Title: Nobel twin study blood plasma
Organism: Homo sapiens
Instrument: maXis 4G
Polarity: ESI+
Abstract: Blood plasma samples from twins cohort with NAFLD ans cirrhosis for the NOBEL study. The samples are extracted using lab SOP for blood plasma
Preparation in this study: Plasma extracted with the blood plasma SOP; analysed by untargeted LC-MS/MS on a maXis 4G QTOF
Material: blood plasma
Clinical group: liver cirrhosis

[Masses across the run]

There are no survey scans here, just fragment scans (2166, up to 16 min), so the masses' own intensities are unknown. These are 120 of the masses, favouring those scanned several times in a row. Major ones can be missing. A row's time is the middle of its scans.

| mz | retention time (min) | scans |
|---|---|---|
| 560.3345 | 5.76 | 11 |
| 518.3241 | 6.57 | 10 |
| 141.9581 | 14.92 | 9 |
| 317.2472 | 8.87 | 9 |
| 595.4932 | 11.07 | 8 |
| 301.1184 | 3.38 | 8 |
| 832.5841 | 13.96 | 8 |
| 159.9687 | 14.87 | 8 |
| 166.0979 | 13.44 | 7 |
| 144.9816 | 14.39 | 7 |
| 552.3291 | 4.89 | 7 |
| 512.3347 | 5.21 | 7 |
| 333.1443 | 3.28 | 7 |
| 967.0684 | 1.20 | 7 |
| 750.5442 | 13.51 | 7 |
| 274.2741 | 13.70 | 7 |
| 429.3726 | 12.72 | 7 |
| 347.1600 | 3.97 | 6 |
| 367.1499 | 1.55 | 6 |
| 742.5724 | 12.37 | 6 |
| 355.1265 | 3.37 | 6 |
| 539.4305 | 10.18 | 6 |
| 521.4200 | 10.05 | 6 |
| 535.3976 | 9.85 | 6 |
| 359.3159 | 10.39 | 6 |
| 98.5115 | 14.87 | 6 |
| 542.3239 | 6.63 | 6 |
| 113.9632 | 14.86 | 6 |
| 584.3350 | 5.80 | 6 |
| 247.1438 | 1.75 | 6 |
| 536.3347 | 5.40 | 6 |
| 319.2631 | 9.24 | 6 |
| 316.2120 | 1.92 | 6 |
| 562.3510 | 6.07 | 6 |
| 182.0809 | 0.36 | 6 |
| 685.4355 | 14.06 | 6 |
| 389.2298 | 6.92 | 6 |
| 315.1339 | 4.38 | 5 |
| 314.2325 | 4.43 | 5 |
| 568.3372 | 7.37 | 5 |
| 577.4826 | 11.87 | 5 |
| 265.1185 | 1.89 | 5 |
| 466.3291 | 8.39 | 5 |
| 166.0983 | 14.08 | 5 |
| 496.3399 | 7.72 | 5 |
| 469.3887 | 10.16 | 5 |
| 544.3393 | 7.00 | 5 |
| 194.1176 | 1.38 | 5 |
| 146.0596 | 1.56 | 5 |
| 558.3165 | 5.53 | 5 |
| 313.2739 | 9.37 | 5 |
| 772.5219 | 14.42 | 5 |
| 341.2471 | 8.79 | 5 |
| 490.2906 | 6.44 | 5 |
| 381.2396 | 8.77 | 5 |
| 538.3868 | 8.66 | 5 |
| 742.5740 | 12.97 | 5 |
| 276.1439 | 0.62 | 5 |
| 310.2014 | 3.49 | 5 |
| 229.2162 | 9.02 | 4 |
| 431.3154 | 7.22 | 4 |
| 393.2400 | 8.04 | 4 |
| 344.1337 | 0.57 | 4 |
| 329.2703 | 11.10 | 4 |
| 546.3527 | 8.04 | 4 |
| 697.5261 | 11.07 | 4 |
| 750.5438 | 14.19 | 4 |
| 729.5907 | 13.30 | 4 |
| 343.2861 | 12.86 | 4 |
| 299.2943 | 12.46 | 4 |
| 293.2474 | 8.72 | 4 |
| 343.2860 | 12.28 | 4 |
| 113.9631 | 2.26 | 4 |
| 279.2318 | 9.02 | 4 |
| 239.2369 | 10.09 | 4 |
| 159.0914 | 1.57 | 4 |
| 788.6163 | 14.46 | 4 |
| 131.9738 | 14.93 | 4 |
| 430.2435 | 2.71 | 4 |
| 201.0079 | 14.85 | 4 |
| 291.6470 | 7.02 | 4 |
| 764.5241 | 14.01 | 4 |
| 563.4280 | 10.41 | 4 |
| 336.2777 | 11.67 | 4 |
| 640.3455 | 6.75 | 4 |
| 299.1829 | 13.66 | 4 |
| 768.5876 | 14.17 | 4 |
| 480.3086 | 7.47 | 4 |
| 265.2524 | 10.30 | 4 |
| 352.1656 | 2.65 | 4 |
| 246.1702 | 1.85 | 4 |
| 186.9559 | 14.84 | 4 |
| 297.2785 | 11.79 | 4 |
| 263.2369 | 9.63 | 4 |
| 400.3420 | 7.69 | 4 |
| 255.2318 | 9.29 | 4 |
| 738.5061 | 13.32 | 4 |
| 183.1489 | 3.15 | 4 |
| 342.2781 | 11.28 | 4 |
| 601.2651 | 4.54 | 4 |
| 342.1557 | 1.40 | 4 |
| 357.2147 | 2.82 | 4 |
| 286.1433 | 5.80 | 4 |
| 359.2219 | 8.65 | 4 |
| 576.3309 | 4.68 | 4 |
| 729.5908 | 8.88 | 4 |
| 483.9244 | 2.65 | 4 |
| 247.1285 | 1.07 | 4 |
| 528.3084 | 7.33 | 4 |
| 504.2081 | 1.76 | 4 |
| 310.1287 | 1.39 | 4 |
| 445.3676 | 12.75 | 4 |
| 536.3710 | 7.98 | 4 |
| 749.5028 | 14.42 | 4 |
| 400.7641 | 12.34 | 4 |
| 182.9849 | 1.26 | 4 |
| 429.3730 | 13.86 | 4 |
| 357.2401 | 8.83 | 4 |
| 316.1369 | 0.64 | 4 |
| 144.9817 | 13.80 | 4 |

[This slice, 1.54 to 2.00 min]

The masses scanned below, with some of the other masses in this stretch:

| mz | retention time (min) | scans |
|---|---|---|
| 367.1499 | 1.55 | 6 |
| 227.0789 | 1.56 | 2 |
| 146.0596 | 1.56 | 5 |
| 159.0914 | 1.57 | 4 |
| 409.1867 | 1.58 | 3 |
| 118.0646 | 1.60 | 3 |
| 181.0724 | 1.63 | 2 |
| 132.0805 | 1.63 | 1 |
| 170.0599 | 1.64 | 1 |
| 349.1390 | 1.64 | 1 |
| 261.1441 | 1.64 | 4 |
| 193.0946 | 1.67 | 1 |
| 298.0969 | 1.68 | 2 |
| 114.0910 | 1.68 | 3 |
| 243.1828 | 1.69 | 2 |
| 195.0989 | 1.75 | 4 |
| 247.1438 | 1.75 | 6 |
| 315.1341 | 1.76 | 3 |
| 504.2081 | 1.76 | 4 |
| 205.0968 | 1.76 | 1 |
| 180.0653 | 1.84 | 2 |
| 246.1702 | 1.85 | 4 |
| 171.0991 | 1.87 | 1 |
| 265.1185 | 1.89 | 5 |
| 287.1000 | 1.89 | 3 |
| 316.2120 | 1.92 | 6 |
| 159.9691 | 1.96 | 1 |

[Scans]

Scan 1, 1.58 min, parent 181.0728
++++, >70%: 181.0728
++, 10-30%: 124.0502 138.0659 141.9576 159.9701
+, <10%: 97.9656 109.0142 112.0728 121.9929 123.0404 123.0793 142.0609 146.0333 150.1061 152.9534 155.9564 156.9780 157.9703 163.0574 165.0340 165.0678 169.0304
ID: Composition C7H9N4O2+; not identified further. This scan alone may not settle the call.

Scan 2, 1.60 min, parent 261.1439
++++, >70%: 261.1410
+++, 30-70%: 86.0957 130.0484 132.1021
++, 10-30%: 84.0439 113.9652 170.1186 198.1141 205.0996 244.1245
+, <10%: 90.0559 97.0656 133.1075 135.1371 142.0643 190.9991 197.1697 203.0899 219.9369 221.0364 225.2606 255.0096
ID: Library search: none. No formula scored well. Mass differences fit C5H7NO3 to 132.1021. By mass alone: 132.1021 C6H14NO2+, 86.0957 C5H12N+, 84.0439 C4H6NO+. Often a marker: 86.0957 (leucine or isoleucine immonium), 84.0439 (glutamate or glutamine fragment); isomers are possible.

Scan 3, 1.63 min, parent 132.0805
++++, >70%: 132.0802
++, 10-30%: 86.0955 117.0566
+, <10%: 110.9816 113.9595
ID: Composition C9H10N+; not identified further.

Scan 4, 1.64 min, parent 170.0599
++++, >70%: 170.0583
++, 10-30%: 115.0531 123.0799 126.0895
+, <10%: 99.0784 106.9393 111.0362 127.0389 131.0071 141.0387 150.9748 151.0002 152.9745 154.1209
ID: Tentative composition C11H8NO+. This scan alone may not settle the call.

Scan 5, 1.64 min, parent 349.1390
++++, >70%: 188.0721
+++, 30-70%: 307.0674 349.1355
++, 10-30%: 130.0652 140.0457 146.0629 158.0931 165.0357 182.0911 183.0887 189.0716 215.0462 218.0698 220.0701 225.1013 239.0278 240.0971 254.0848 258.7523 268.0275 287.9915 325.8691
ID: Tentative composition C17H21N2O6+. This scan alone may not settle the call.

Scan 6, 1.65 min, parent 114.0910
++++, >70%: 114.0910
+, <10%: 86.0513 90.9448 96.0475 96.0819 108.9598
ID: Tentative composition C6H12NO+.

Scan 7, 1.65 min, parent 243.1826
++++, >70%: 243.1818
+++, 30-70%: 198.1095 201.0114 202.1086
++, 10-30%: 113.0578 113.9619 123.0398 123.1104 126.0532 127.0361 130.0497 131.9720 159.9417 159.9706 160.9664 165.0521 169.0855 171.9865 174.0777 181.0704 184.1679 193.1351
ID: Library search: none. No formula scored well.

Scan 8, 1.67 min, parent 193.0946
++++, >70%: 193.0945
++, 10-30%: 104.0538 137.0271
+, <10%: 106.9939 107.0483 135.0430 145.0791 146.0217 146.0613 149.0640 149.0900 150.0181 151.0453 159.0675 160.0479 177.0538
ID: Tentative composition C8H14N2NaO2+. This scan alone may not settle the call.

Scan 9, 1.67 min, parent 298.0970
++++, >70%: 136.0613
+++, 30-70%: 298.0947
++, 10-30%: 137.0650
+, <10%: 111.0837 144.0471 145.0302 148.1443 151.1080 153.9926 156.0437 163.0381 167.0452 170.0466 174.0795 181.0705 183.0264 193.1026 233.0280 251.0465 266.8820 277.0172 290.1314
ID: C11H16N5O3S+; most likely C11H15N5O3S as [M+H]+. No structure assigned. (p = 0.80).
Peak assignments: 298.0947: C11H16N5O3S+ precursor; 174.0795: C5H12N5S+; 167.0452: C7H7N2O3+; 144.0471: C6H10NOS+; 136.0613: C5H6N5+
Ranked candidates for C11H15N5O3S [M+H]+: 5'-methylthioadenosine, CSCC1OC(n2cnc3c(N)ncnc32)C(O)C1O, p=0.26; CSC1C(O)C(CO)OC1n1cnc2c(N)ncnc21, p=0.05; not listed, p=0.69

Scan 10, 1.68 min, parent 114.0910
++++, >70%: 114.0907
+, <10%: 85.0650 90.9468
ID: Composition C6H12NO+; not identified further. This scan alone may not settle the call.

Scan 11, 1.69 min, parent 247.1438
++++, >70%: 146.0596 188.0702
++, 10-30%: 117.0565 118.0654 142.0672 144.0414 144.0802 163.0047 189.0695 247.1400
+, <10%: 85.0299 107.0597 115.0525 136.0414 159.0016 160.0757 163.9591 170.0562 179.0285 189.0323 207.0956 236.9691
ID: Composition C14H19N2O2+; not identified further. This scan alone may not settle the call. (p = 0.96).
Peak assignments: 188.0702: C11H10NO2+ loss of C3H9N; 160.0757: C10H10NO+ loss of C4H9NO; 146.0596: C9H8NO+; 144.0802: C10H10N+; 118.0654: C8H8N+; 117.0565: C8H7N+•; 107.0597: C6H7N2+

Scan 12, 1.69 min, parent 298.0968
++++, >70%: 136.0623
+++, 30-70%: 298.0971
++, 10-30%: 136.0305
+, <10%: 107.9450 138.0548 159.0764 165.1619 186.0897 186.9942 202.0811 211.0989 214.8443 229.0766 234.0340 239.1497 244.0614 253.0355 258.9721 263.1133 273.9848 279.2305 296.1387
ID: Likely 5'-methylthioadenosine, CSCC1OC(n2cnc3c(N)ncnc32)C(O)C1O or a close isomer (C11H15N5O3S, [M+H]+). This scan alone may not settle the call. (p = 0.82).
Peak assignments: 298.0971: C11H16N5O3S+ precursor; 159.0764: C6H11N2O3+; 138.0548: C7H8NO2+; 136.0623: C5H6N5+
Ranked candidates for C11H15N5O3S [M+H]+: 5'-methylthioadenosine, CSCC1OC(n2cnc3c(N)ncnc32)C(O)C1O, p=0.43; CSC1C(O)C(CO)OC1n1cnc2c(N)ncnc21, p=0.05; not listed, p=0.52

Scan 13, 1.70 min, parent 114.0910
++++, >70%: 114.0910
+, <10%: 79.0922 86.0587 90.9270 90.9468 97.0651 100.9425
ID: Composition C6H12NO+; not identified further. This scan alone may not settle the call.

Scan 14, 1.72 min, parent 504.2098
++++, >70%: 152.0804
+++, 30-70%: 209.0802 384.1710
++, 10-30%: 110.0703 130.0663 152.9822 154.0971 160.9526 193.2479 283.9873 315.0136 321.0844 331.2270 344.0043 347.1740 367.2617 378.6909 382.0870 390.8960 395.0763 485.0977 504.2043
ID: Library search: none. No formula scored well. By mass alone: 154.0971 C7H12N3O+, 110.0703 C5H8N3+. Often a marker: 110.0703 (histidine immonium); isomers are possible.

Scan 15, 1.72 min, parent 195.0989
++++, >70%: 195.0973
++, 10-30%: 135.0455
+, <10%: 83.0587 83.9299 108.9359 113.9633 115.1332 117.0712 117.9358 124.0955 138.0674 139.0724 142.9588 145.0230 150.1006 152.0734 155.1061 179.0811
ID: Tentative composition C9H16NaO3+. This scan alone may not settle the call.

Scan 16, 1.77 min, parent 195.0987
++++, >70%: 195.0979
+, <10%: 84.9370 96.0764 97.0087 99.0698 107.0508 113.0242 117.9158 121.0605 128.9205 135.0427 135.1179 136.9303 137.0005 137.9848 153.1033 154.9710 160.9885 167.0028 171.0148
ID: Tentative composition C9H16NaO3+. This scan alone may not settle the call.

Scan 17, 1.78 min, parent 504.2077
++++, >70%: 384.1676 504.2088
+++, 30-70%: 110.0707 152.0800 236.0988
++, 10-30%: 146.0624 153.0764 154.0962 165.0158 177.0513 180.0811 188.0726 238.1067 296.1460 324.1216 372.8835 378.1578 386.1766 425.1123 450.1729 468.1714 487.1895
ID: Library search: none. No formula scored well. By mass alone: 110.0707 C5H8N3+. Often a marker: 110.0707 (histidine immonium); isomers are possible.

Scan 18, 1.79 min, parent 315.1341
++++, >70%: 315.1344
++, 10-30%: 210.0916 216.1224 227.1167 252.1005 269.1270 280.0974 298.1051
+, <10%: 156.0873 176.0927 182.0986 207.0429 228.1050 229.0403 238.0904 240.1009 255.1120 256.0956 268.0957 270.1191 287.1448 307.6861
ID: Tentative composition C17H19N2O4+.

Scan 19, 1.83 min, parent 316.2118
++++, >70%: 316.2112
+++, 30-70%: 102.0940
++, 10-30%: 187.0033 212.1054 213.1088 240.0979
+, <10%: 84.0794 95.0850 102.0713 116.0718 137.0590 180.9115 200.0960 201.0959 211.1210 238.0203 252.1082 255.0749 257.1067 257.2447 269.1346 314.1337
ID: Tentative composition C16H30NO5+. This scan alone may not settle the call.

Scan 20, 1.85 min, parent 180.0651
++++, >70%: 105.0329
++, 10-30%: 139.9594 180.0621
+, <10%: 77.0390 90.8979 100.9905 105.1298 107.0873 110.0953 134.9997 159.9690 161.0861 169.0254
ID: Tentative composition C9H10NO3+. (p = 0.90).
Peak assignments: 105.0329: C7H5O+ loss of C2H5NO2; 77.0390: C6H5+

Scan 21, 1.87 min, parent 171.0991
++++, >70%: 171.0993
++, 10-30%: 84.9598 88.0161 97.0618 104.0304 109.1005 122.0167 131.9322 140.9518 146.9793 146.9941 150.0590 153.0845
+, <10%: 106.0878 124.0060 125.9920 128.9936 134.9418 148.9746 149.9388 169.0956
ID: Composition C7H16NaO3+; not identified further. Another ion of the same compound would help confirm this.

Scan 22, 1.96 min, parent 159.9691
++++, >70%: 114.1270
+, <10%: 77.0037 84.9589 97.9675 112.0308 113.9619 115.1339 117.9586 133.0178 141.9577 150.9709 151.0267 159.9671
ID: Tentative composition C4H2NO4S+. This scan alone may not settle the call. Some main peaks are unassigned, so the spectrum may be mixed.

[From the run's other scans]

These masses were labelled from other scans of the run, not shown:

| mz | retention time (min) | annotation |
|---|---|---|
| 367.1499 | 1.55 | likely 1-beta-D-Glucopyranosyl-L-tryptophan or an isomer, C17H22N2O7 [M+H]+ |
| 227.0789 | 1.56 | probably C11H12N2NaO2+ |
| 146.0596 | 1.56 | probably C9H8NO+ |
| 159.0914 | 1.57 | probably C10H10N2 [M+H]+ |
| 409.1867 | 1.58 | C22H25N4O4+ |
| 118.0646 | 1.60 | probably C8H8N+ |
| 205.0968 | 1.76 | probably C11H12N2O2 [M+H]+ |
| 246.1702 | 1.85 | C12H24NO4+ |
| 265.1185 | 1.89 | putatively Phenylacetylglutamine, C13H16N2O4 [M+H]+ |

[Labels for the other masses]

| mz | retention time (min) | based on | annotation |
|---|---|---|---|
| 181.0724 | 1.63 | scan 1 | probably C7H9N4O2+ |
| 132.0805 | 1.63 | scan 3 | probably C9H10N+ |
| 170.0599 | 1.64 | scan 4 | tentatively C11H8NO+ |
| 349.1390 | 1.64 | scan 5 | tentatively C17H21N2O6+ |
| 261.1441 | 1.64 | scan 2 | unknown |
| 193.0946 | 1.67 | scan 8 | tentatively C8H14N2NaO2+ |
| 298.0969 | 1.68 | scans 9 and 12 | likely 5'-methylthioadenosine or an isomer, C11H15N5O3S [M+H]+ |
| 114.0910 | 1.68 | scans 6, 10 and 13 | tentatively C6H12NO+ |
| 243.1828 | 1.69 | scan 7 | unknown |
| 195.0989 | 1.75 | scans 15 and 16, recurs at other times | tentatively C9H16NaO3+ (perhaps background, or a peak's tail) |
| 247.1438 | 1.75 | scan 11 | probably C14H19N2O2+ |
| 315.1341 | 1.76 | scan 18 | tentatively C17H19N2O4+ |
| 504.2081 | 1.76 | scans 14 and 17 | unknown |
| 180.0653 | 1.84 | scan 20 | tentatively C9H10NO3+ |
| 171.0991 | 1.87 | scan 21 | probably C7H16NaO3+ |
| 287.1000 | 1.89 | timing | probably [M+Na]+ of the molecule that gives 265.1185 (putatively Phenylacetylglutamine) |
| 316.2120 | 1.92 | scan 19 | tentatively C16H30NO5+ |
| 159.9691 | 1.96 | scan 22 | tentatively C4H2NO4S+ (the spectrum may be mixed) |

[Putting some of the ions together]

- At 1.89 min, 2 masses probably come from one molecule, putatively Phenylacetylglutamine (C13H16N2O4): 265.1185 [M+H]+ and 287.1000 [M+Na]+.